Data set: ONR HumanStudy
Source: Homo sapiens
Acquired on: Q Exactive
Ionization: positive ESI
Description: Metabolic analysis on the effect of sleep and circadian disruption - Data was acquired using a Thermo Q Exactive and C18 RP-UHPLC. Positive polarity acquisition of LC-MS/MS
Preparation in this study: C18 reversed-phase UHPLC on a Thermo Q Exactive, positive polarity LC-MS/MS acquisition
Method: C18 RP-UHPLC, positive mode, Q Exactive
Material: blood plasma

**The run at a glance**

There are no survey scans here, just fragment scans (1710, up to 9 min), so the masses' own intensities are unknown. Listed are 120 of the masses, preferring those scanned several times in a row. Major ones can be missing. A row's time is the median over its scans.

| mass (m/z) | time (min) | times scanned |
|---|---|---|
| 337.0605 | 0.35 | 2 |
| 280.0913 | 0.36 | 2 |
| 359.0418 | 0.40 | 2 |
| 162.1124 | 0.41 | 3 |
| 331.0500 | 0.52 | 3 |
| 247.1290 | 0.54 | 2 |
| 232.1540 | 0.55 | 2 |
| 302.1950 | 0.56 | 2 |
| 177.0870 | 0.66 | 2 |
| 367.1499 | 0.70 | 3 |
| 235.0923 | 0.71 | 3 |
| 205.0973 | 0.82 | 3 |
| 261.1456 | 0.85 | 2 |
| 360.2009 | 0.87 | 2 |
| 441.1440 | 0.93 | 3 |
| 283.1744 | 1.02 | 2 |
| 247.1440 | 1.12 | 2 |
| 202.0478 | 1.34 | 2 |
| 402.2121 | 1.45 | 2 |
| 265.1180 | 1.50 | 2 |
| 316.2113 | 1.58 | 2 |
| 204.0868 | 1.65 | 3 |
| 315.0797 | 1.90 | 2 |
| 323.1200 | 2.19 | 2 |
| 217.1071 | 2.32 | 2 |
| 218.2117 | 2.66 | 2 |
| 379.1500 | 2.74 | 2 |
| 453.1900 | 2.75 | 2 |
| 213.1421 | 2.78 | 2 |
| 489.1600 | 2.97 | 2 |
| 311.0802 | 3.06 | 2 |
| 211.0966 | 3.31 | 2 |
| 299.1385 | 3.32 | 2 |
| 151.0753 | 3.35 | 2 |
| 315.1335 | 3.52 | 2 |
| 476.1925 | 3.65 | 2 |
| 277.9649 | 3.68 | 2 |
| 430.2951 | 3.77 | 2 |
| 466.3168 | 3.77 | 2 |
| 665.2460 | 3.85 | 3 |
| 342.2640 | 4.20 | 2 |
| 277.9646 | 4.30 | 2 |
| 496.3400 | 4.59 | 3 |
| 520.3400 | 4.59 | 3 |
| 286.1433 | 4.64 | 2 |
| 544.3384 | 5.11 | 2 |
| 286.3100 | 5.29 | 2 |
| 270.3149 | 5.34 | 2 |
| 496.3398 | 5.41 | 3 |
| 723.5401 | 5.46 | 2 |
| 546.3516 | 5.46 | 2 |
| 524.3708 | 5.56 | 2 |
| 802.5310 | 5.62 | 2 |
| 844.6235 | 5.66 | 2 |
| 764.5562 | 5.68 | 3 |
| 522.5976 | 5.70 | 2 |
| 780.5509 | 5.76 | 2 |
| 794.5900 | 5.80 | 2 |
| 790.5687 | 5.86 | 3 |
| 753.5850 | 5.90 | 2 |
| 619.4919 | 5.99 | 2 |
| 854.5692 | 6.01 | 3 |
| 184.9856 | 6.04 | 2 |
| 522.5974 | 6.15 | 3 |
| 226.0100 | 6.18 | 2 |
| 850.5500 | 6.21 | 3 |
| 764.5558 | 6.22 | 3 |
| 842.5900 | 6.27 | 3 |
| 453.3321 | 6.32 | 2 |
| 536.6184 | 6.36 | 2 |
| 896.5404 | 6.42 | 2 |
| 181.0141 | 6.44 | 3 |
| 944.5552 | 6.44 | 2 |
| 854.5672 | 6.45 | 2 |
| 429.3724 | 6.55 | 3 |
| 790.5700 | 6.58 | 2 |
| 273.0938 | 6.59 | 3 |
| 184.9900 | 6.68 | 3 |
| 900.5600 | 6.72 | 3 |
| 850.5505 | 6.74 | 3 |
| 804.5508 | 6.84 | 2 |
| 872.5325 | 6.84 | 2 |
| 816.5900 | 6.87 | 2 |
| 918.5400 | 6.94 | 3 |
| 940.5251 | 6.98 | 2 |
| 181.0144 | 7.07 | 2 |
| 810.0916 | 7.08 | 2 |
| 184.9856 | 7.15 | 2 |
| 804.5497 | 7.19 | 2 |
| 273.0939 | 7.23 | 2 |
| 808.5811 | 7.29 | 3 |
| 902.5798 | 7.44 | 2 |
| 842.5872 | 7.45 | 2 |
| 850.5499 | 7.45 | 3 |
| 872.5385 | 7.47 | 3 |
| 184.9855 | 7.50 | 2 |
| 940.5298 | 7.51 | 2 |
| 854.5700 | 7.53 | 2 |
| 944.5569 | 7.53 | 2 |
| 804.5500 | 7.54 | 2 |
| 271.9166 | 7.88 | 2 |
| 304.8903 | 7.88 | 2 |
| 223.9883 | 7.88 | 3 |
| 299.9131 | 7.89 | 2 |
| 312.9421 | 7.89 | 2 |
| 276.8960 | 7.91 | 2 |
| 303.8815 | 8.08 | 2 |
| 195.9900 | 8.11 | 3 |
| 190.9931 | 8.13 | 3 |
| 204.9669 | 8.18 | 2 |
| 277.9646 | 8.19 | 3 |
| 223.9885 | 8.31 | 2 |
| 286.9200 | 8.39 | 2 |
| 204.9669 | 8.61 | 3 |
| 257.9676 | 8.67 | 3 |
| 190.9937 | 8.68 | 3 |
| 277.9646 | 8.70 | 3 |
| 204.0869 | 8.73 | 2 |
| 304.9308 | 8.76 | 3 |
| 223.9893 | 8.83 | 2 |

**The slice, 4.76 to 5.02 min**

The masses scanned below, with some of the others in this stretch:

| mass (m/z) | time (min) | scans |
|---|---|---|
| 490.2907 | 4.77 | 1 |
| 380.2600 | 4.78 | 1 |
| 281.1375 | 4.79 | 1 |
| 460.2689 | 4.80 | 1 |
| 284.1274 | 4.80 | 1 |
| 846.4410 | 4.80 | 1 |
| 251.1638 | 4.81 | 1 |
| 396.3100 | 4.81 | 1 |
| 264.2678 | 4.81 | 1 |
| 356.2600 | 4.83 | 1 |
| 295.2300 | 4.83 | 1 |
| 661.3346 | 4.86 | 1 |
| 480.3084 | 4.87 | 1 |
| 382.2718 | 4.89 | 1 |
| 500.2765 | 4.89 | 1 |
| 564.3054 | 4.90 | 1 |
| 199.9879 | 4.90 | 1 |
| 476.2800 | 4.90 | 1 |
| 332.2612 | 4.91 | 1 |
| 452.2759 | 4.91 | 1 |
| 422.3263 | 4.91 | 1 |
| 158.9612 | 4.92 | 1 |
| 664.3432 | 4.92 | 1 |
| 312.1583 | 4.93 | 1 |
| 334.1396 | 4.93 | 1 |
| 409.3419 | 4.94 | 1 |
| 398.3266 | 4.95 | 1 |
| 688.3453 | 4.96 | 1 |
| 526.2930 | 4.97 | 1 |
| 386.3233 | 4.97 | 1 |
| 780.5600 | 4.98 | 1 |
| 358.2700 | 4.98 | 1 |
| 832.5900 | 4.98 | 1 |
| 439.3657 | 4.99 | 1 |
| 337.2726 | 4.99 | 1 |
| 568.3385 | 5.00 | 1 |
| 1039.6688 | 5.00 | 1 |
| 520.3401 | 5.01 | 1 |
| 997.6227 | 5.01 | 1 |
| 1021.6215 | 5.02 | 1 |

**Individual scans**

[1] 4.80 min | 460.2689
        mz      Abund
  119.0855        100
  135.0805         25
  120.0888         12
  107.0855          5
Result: C26H38NO6+; most likely C26H34O6 as [M+NH4]+. No structure assigned. This scan alone may not settle the call. (p = 0.73).
Annotated peaks:
- 135.0805: C9H11O+
- 119.0855: C9H11+
- 107.0855: C8H11+

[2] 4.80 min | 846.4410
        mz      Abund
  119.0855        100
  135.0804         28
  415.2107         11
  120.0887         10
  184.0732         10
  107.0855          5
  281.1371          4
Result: Ion formula probably C48H64NO12+. Another ion of the same compound would help confirm this. (p = 0.70).
Annotated peaks:
- 415.2107: C24H31O6+
- 281.1371: C15H21O5+
- 135.0804: C9H11O+
- 119.0855: C9H11+
- 107.0855: C8H11+

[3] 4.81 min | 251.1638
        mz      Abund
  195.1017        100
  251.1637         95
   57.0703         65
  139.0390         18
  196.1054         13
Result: [M+H]+ of C15H22O3, probably 3,5-Di-Tert-Butyl-4-Hydroxybenzoic Acid, CC(C)(C)c1cc(C(=O)O)cc(C(C)(C)C)c1O. (p = 0.71). Likely class: Benzene and substituted derivatives.
Chance of each structure for C15H22O3 [M+H]+:
- 3,5-Di-Tert-Butyl-4-Hydroxybenzoic Acid, CC(C)(C)c1cc(C(=O)O)cc(C(C)(C)C)c1O 0.71
- something else 0.29
Annotated peaks:
- 251.1637: C15H23O3+ (precursor)
- 195.1017: C11H15O3+ (*c1cc(C(=O)O)cc(C(C)(C)C)c1O)
- 139.0390: C7H7O3+
- 57.0703: C4H9+ (*C(C)(C)C)

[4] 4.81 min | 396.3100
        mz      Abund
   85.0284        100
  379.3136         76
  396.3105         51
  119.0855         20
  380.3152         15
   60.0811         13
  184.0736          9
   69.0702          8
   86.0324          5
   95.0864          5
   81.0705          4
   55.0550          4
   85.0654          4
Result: Probably CAR 16:2, C23H42NO4, as [M]+. (p = 0.77).
Annotated peaks:
- 396.3105: C23H42NO4+ (precursor)
- 119.0855: C9H11+
- 95.0864: C7H11+
- 85.0654: C5H9O+
- 85.0284: C4H5O2+
- 81.0705: C6H9+
- 69.0702: C5H9+
- 60.0811: C3H10N+
- 55.0550: C4H7+

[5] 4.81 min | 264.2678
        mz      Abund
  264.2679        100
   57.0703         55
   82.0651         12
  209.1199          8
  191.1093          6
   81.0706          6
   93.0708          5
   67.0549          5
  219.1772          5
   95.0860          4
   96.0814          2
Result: Ion formula C18H34N+; adduct and structure open. This scan alone may not settle the call. (p = 0.92).
Annotated peaks:
- 264.2679: C18H34N+ (precursor)
- 96.0814: C6H10N+
- 95.0860: C7H11+
- 93.0708: C7H9+
- 82.0651: C5H8N+
- 81.0706: C6H9+
- 67.0549: C5H7+
- 57.0703: C4H9+

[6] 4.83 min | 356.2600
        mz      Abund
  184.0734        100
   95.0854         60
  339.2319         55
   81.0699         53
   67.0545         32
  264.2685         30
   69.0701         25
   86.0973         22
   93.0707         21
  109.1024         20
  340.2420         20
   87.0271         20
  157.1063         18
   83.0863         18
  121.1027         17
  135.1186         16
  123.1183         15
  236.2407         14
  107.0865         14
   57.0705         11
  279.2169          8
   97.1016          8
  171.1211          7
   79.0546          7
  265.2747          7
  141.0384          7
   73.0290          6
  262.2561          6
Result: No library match. No confident formula. Small ions: 97.1016 C7H13+, 95.0854 C7H11+, 93.0707 C7H9+, 83.0863 C6H11+, 81.0699 C6H9+, 79.0546 C6H7+, 73.0290 C3H5O2+, 69.0701 C5H9+, 67.0545 C5H7+, 57.0705 C4H9+.

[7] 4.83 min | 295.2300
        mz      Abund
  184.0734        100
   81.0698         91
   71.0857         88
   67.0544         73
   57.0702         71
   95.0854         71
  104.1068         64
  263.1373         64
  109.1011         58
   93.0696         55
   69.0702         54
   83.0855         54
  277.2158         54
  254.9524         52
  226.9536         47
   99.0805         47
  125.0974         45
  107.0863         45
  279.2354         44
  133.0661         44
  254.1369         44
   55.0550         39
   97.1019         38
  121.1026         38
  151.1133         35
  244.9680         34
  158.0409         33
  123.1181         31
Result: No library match. No confident formula. Small ions: 95.0854 C7H11+, 93.0696 C7H9+, 83.0855 C6H11+, 81.0698 C6H9+, 71.0857 C5H11+, 69.0702 C5H9+, 67.0544 C5H7+, 57.0702 C4H9+, 55.0550 C4H7+.

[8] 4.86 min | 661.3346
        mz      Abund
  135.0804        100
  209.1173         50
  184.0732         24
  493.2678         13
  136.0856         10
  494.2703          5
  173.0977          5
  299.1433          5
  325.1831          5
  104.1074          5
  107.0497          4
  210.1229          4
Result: [M+H]+ of C39H48O9; best candidate, uncertain: CC(C)(c1ccc(OCC(O)CO)cc1)c1ccc(OCC(O)COc2ccc(C(C)(C)c3ccc(OCC(O)CO)cc3)cc2)cc1. (p = 0.63). Likely class: Benzene and substituted derivatives.
Chance of each structure for C39H48O9 [M+H]+:
- CC(C)(c1ccc(OCC(O)CO)cc1)c1ccc(OCC(O)COc2ccc(C(C)(C)c3ccc(OCC(O)CO)cc3)cc2)cc1 0.63
- COC(O)COc1ccc(C(C)(C)c2ccc(OCC(O)COc3ccc(C(C)(C)c4ccc(OCC(O)OC)cc4)cc3)cc2)cc1 0.11
- something else 0.26
Annotated peaks:
- 299.1433: C22H19O+
- 209.1173: C12H17O3+
- 135.0804: C9H11O+
- 107.0497: C7H7O+

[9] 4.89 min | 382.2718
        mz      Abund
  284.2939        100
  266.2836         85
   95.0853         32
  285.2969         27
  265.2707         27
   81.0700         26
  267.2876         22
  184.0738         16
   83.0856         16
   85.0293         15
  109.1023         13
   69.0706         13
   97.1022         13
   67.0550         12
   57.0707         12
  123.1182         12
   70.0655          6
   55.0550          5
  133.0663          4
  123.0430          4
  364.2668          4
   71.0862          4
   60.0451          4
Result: Probably SPBP 18:0;O2, C18H40NO5P, as [M+H]+. (p = 0.90).
Annotated peaks:
- 284.2939: C18H38NO+ (H3PO4 lost)
- 184.0738: C5H15NO4P+
- 95.0853: C7H11+
- 85.0293: C4H5O2+
- 83.0856: C6H11+
- 81.0700: C6H9+
- 71.0862: C5H11+
- 70.0655: C4H8N+
- 69.0706: C5H9+
- 67.0550: C5H7+
- 60.0451: C2H6NO+
- 57.0707: C4H9+
- 55.0550: C4H7+

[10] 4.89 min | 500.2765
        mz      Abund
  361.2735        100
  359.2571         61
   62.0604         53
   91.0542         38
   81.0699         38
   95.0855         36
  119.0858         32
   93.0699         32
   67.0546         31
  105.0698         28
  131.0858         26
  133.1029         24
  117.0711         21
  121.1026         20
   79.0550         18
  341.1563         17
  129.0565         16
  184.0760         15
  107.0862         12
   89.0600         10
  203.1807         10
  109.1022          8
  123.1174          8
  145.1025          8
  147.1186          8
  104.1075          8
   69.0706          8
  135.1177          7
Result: Ion formula probably C25H43NO7P+. (p = 0.65).
Annotated peaks:
- 361.2735: C23H37O3+
- 359.2571: C23H35O3+
- 184.0760: C12H10NO+
- 135.1177: C10H15+
- 131.0858: C10H11+
- 129.0565: C9H7N+•
- 123.1174: C9H15+
- 119.0858: C9H11+
- 109.1022: C8H13+
- 107.0862: C8H11+
- 105.0698: C8H9+
- 104.1075: C5H14NO+
- 95.0855: C7H11+
- 93.0699: C7H9+
- 91.0542: C7H7+
- 81.0699: C6H9+
- 79.0550: C6H7+
- 69.0706: C5H9+
- 67.0546: C5H7+
- 62.0604: C2H8NO+

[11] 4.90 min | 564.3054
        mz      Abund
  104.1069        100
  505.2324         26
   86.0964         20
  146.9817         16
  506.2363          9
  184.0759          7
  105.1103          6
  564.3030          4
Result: A weak lead: LPC 20:5, C28H48NO7P, [M+Na]+. (p = 0.50).
Annotated peaks:
- 564.3030: C28H48NNaO7P+ (precursor)
- 505.2324: C25H39NaO7P+ (C3H9N lost)
- 184.0759: C12H10NO+
- 146.9817: C2H5NaO4P+
- 104.1069: C5H14NO+
- 86.0964: C5H12N+

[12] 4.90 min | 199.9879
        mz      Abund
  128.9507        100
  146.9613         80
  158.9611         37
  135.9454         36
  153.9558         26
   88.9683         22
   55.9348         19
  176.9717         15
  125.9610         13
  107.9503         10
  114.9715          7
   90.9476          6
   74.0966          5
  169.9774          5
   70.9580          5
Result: Likely inorganic or metal-containing ion. (p = 0.80)

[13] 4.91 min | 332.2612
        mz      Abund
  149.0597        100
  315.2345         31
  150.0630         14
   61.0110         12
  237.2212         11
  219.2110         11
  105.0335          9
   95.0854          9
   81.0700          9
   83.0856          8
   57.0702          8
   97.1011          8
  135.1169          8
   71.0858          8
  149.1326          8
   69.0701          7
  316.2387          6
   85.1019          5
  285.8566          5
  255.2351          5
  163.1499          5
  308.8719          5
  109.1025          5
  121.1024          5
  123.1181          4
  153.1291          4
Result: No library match. Tentative formulas, best first: C18H38NO2S+, score 0.48. Precursor loses NH3 to 315.2345. Small ions: 97.1011 C7H13+, 95.0854 C7H11+, 85.1019 C6H13+, 83.0856 C6H11+, 81.0700 C6H9+, 71.0858 C5H11+, 69.0701 C5H9+, 57.0702 C4H9+.

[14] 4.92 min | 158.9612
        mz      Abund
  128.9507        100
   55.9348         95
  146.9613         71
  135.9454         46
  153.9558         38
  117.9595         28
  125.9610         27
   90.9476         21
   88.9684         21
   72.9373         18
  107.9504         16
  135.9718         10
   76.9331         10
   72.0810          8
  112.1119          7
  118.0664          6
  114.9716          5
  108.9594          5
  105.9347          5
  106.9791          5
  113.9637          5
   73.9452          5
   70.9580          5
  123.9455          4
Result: Likely inorganic or metal-containing ion. (p = 0.80)

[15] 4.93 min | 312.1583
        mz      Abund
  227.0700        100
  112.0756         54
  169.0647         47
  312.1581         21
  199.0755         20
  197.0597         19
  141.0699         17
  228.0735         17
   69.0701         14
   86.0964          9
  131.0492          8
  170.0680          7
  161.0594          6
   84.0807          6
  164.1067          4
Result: [M+H]+ of C19H21NO3, probably Piperettine, O=C(C=CC=CC=Cc1ccc2c(c1)OCO2)N1CCCCC1. (p = 0.72).
Chance of each structure for C19H21NO3 [M+H]+:
- Piperettine, O=C(C=CC=CC=Cc1ccc2c(c1)OCO2)N1CCCCC1 0.72
- something else 0.28
Annotated peaks:
- 312.1581: C19H22NO3+ (precursor)
- 227.0700: C14H11O3+ (*C(=O)C=CC=CC=Cc1ccc2c(c1)OCO2)
- 199.0755: C13H11O2+ (*C=CC=CC=Cc1ccc2c(c1)OCO2)
- 197.0597: C13H9O2+
- 169.0647: C12H9O+
- 164.1067: C10H14NO+ (*C=CC=CC(=O)N1CCCCC1)
- 161.0594: C10H9O2+
- 141.0699: C11H9+
- 131.0492: C9H7O+
- 112.0756: C6H10NO+ (*C(=O)N1CCCCC1)
- 86.0964: C5H12N+ (*N1CCCCC1)
- 84.0807: C5H10N+ tetrahydropyridinium (piperidine type)
- 69.0701: C5H9+

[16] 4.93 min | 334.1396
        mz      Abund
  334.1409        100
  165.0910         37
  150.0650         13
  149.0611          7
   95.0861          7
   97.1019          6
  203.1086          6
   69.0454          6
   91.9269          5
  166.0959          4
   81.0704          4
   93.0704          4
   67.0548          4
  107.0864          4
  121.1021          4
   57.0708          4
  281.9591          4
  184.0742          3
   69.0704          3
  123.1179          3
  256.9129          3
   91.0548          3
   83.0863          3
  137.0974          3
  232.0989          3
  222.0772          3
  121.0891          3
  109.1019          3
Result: Appears at about the same time as scan 15, and together they fit one molecule, C19H21NO3, as [M+H]+ there and [M+Na]+ here. [M+Na]+ of C19H21NO3; best candidate, uncertain: Piperettine, O=C(C=CC=CC=Cc1ccc2c(c1)OCO2)N1CCCCC1. Another ion of the same compound would help confirm this. (p = 0.63).
Annotated peaks:
- 334.1409: C19H21NNaO3+ (precursor)
- 165.0910: C10H13O2+
- 121.1021: C9H13+
- 109.1019: C8H13+
- 107.0864: C8H11+
- 97.1019: C7H13+
- 95.0861: C7H11+
- 93.0704: C7H9+
- 91.0548: C7H7+
- 83.0863: C6H11+
- 81.0704: C6H9+
- 69.0704: C5H9+
- 67.0548: C5H7+
- 57.0708: C4H9+

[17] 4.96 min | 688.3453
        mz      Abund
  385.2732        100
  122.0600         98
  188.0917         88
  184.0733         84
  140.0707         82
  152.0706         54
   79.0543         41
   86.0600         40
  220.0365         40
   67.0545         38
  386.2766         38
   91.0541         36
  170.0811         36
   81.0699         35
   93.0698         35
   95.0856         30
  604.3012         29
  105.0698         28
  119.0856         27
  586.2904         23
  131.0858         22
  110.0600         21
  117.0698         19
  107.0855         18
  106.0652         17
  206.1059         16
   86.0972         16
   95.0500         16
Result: C33H55NO12P+; most likely C33H54NO12P as [M+H]+. No structure assigned. This scan alone may not settle the call. (p = 0.77).
Chance of each structure for C33H54NO12P [M+H]+:
- CCC=CCC=CCC=CCC=CCC=CCC=CCCC(=O)OCC(O)COP(=O)(O)OCCNCC1(O)OCC(O)C(O)C1O 0.26
- CCC=CCC=CCC=CCC=CCC=CCC=CCCC(=O)OC(CO)COP(=O)(O)OCCNCC1(O)OCC(O)C(O)C1O 0.21
- something else 0.53
Annotated peaks:
- 604.3012: C32H47NO8P+
- 220.0365: C7H11NO5P+
- 188.0917: C8H14NO4+
- 184.0733: C5H15NO4P+
- 170.0811: C8H12NO3+
- 152.0706: C8H10NO2+
- 140.0707: C7H10NO2+
- 131.0858: C10H11+
- 122.0600: C7H8NO+
- 119.0856: C9H11+
- 117.0698: C9H9+
- 110.0600: C6H8NO+
- 107.0855: C8H11+
- 106.0652: C7H8N+
- 105.0698: C8H9+
- 95.0856: C7H11+
- 95.0500: C6H7O+
- 93.0698: C7H9+
- 91.0541: C7H7+
- 86.0972: C5H12N+
- 86.0600: C4H8NO+
- 81.0699: C6H9+
- 79.0543: C6H7+
- 67.0545: C5H7+

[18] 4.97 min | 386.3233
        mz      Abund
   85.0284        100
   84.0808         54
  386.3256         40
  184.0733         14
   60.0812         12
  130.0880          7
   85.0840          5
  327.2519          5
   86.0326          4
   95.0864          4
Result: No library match. No confident formula. Small ions: 85.0284 C4H5O2+, 84.0808 C5H10N+, 60.0812 C3H10N+. Commonly read as 85.0284 (the acylcarnitine marker), 84.0808 (lysine or pipecolate immonium), though other structures fit.

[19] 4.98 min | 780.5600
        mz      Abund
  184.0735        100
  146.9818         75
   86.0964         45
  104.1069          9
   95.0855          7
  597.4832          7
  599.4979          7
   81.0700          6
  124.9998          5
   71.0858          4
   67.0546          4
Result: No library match. No confident formula. Small ions: 104.1069 C5H14NO+, 95.0855 C7H11+, 86.0964 C5H12N+, 81.0700 C6H9+.

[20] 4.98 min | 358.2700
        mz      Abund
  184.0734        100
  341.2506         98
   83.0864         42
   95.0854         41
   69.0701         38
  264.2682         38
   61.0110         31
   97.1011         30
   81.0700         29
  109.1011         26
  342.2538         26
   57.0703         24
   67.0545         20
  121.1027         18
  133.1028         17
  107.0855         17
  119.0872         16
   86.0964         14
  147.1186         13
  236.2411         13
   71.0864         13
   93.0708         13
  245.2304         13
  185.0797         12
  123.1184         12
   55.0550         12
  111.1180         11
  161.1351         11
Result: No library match. No confident formula. Small ions: 109.1011 C8H13+, 107.0855 C8H11+, 97.1011 C7H13+, 95.0854 C7H11+, 86.0964 C5H12N+, 83.0864 C6H11+, 81.0700 C6H9+, 71.0864 C5H11+, 69.0701 C5H9+, 67.0545 C5H7+, 57.0703 C4H9+, 55.0550 C4H7+.

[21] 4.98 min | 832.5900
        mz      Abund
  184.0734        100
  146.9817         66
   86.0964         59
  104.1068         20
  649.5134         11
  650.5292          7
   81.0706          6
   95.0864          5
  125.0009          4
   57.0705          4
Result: C48H83NO8P+; most likely C48H82NO8P as [M+H]+. No structure assigned. (p = 0.89). Likely class: Glycerophospholipids. This scan alone may not settle the call.
Annotated peaks:
- 184.0734: C5H15NO4P+
- 104.1068: C5H14NO+
- 95.0864: C7H11+
- 86.0964: C5H12N+
- 81.0706: C6H9+
- 57.0705: C4H9+

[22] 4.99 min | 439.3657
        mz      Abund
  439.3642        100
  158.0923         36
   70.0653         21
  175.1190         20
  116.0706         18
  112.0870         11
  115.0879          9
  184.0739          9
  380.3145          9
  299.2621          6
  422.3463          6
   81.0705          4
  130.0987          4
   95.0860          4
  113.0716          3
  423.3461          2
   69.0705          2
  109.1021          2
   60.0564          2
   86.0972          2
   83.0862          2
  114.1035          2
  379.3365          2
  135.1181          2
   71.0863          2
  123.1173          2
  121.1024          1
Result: A weak lead: FA 18:1 amide of arginine, C24H46N4O3, [M+H]+. (p = 0.51).
Annotated peaks:
- 439.3642: C24H47N4O3+ (precursor)
- 299.2621: C21H33N+•
- 175.1190: C6H15N4O2+
- 158.0923: C6H12N3O2+
- 123.1173: C9H15+
- 116.0706: C5H10NO2+
- 114.1035: C5H12N3+
- 113.0716: C5H9N2O+
- 112.0870: C5H10N3+
- 109.1021: C8H13+
- 95.0860: C7H11+
- 86.0972: C5H12N+
- 83.0862: C6H11+
- 81.0705: C6H9+
- 71.0863: C5H11+
- 70.0653: C4H8N+
- 69.0705: C5H9+

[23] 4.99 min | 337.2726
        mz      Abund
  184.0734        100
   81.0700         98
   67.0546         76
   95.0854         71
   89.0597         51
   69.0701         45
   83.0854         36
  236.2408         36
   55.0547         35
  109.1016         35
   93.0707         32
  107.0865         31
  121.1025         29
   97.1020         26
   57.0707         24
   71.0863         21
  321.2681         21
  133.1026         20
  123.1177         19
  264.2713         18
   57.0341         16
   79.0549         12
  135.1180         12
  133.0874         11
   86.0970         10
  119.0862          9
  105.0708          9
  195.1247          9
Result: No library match. No confident formula. Small ions: 119.0862 C9H11+, 109.1016 C8H13+, 97.1020 C7H13+, 95.0854 C7H11+, 93.0707 C7H9+, 89.0597 C4H9O2+, 86.0970 C5H12N+, 83.0854 C6H11+, 81.0700 C6H9+, 79.0549 C6H7+, 71.0863 C5H11+, 69.0701 C5H9+, 67.0546 C5H7+, 57.0707 C4H9+, 57.0341 C3H5O+, 55.0547 C4H7+. Commonly read as 89.0597 (polyethylene glycol unit), though other structures fit.

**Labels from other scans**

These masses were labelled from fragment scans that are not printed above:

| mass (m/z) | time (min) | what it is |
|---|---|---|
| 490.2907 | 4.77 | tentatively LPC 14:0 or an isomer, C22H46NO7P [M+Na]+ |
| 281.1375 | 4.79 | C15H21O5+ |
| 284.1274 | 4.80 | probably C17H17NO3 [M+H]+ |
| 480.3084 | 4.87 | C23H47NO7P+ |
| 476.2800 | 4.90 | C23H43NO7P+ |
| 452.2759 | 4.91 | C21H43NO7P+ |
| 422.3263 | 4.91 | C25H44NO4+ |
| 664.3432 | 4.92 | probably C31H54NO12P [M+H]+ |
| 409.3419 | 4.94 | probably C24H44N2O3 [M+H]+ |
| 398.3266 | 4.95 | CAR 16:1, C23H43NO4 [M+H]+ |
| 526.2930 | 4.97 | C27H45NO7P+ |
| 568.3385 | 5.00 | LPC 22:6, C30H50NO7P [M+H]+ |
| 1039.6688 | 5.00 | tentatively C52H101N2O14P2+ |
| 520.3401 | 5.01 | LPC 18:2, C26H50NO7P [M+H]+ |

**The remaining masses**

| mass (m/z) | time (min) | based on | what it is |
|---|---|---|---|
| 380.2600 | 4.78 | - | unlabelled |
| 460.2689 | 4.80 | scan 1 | probably C26H34O6 [M+NH4]+ |
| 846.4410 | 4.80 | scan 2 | tentatively C48H64NO12+ |
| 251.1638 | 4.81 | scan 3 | likely 3,5-Di-Tert-Butyl-4-Hydroxybenzoic Acid, C15H22O3 [M+H]+, usually a lab contaminant |
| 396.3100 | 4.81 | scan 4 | likely CAR 16:2, C23H42NO4 [M]+ |
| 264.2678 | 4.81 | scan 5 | probably C18H34N+ |
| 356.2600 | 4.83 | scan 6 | unlabelled |
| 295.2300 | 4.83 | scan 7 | unlabelled |
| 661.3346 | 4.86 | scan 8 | tentatively CC(C)(c1ccc(OCC(O)CO)cc1)c1ccc(OCC(O)COc2ccc(C(C)(C)c3ccc(OCC(O)CO)cc3)cc2)cc1, C39H48O9 [M+H]+, usually a lab contaminant |
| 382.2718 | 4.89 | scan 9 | likely SPBP 18:0;O2, C18H40NO5P [M+H]+ |
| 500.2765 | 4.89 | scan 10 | tentatively C25H43NO7P+ |
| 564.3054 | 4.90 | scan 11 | tentatively LPC 20:5, C28H48NO7P [M+Na]+ |
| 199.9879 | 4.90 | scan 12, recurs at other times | probably an inorganic or metal-containing ion (perhaps background, or a peak's tail) |
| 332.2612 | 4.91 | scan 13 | unlabelled |
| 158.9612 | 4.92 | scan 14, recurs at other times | probably an inorganic or metal-containing ion (perhaps background, or a peak's tail) |
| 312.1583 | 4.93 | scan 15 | likely Piperettine, C19H21NO3 [M+H]+ |
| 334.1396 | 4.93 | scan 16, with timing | probably [M+Na]+ of the molecule that gives 312.1583 (likely Piperettine) |
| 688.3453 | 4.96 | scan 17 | probably C33H54NO12P [M+H]+ |
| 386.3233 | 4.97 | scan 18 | unlabelled |
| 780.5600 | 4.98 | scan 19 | unlabelled |
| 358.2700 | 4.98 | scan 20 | unlabelled |
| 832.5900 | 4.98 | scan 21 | probably C48H82NO8P [M+H]+ |
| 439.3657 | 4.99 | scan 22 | tentatively FA 18:1 amide of arginine, C24H46N4O3 [M+H]+ |
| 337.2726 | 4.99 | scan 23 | unlabelled |
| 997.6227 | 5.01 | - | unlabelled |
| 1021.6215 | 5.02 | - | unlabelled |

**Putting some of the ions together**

- At 4.93 min, 2 masses probably come from one molecule, likely Piperettine (C19H21NO3): 312.1583 [M+H]+ and 334.1396 [M+Na]+.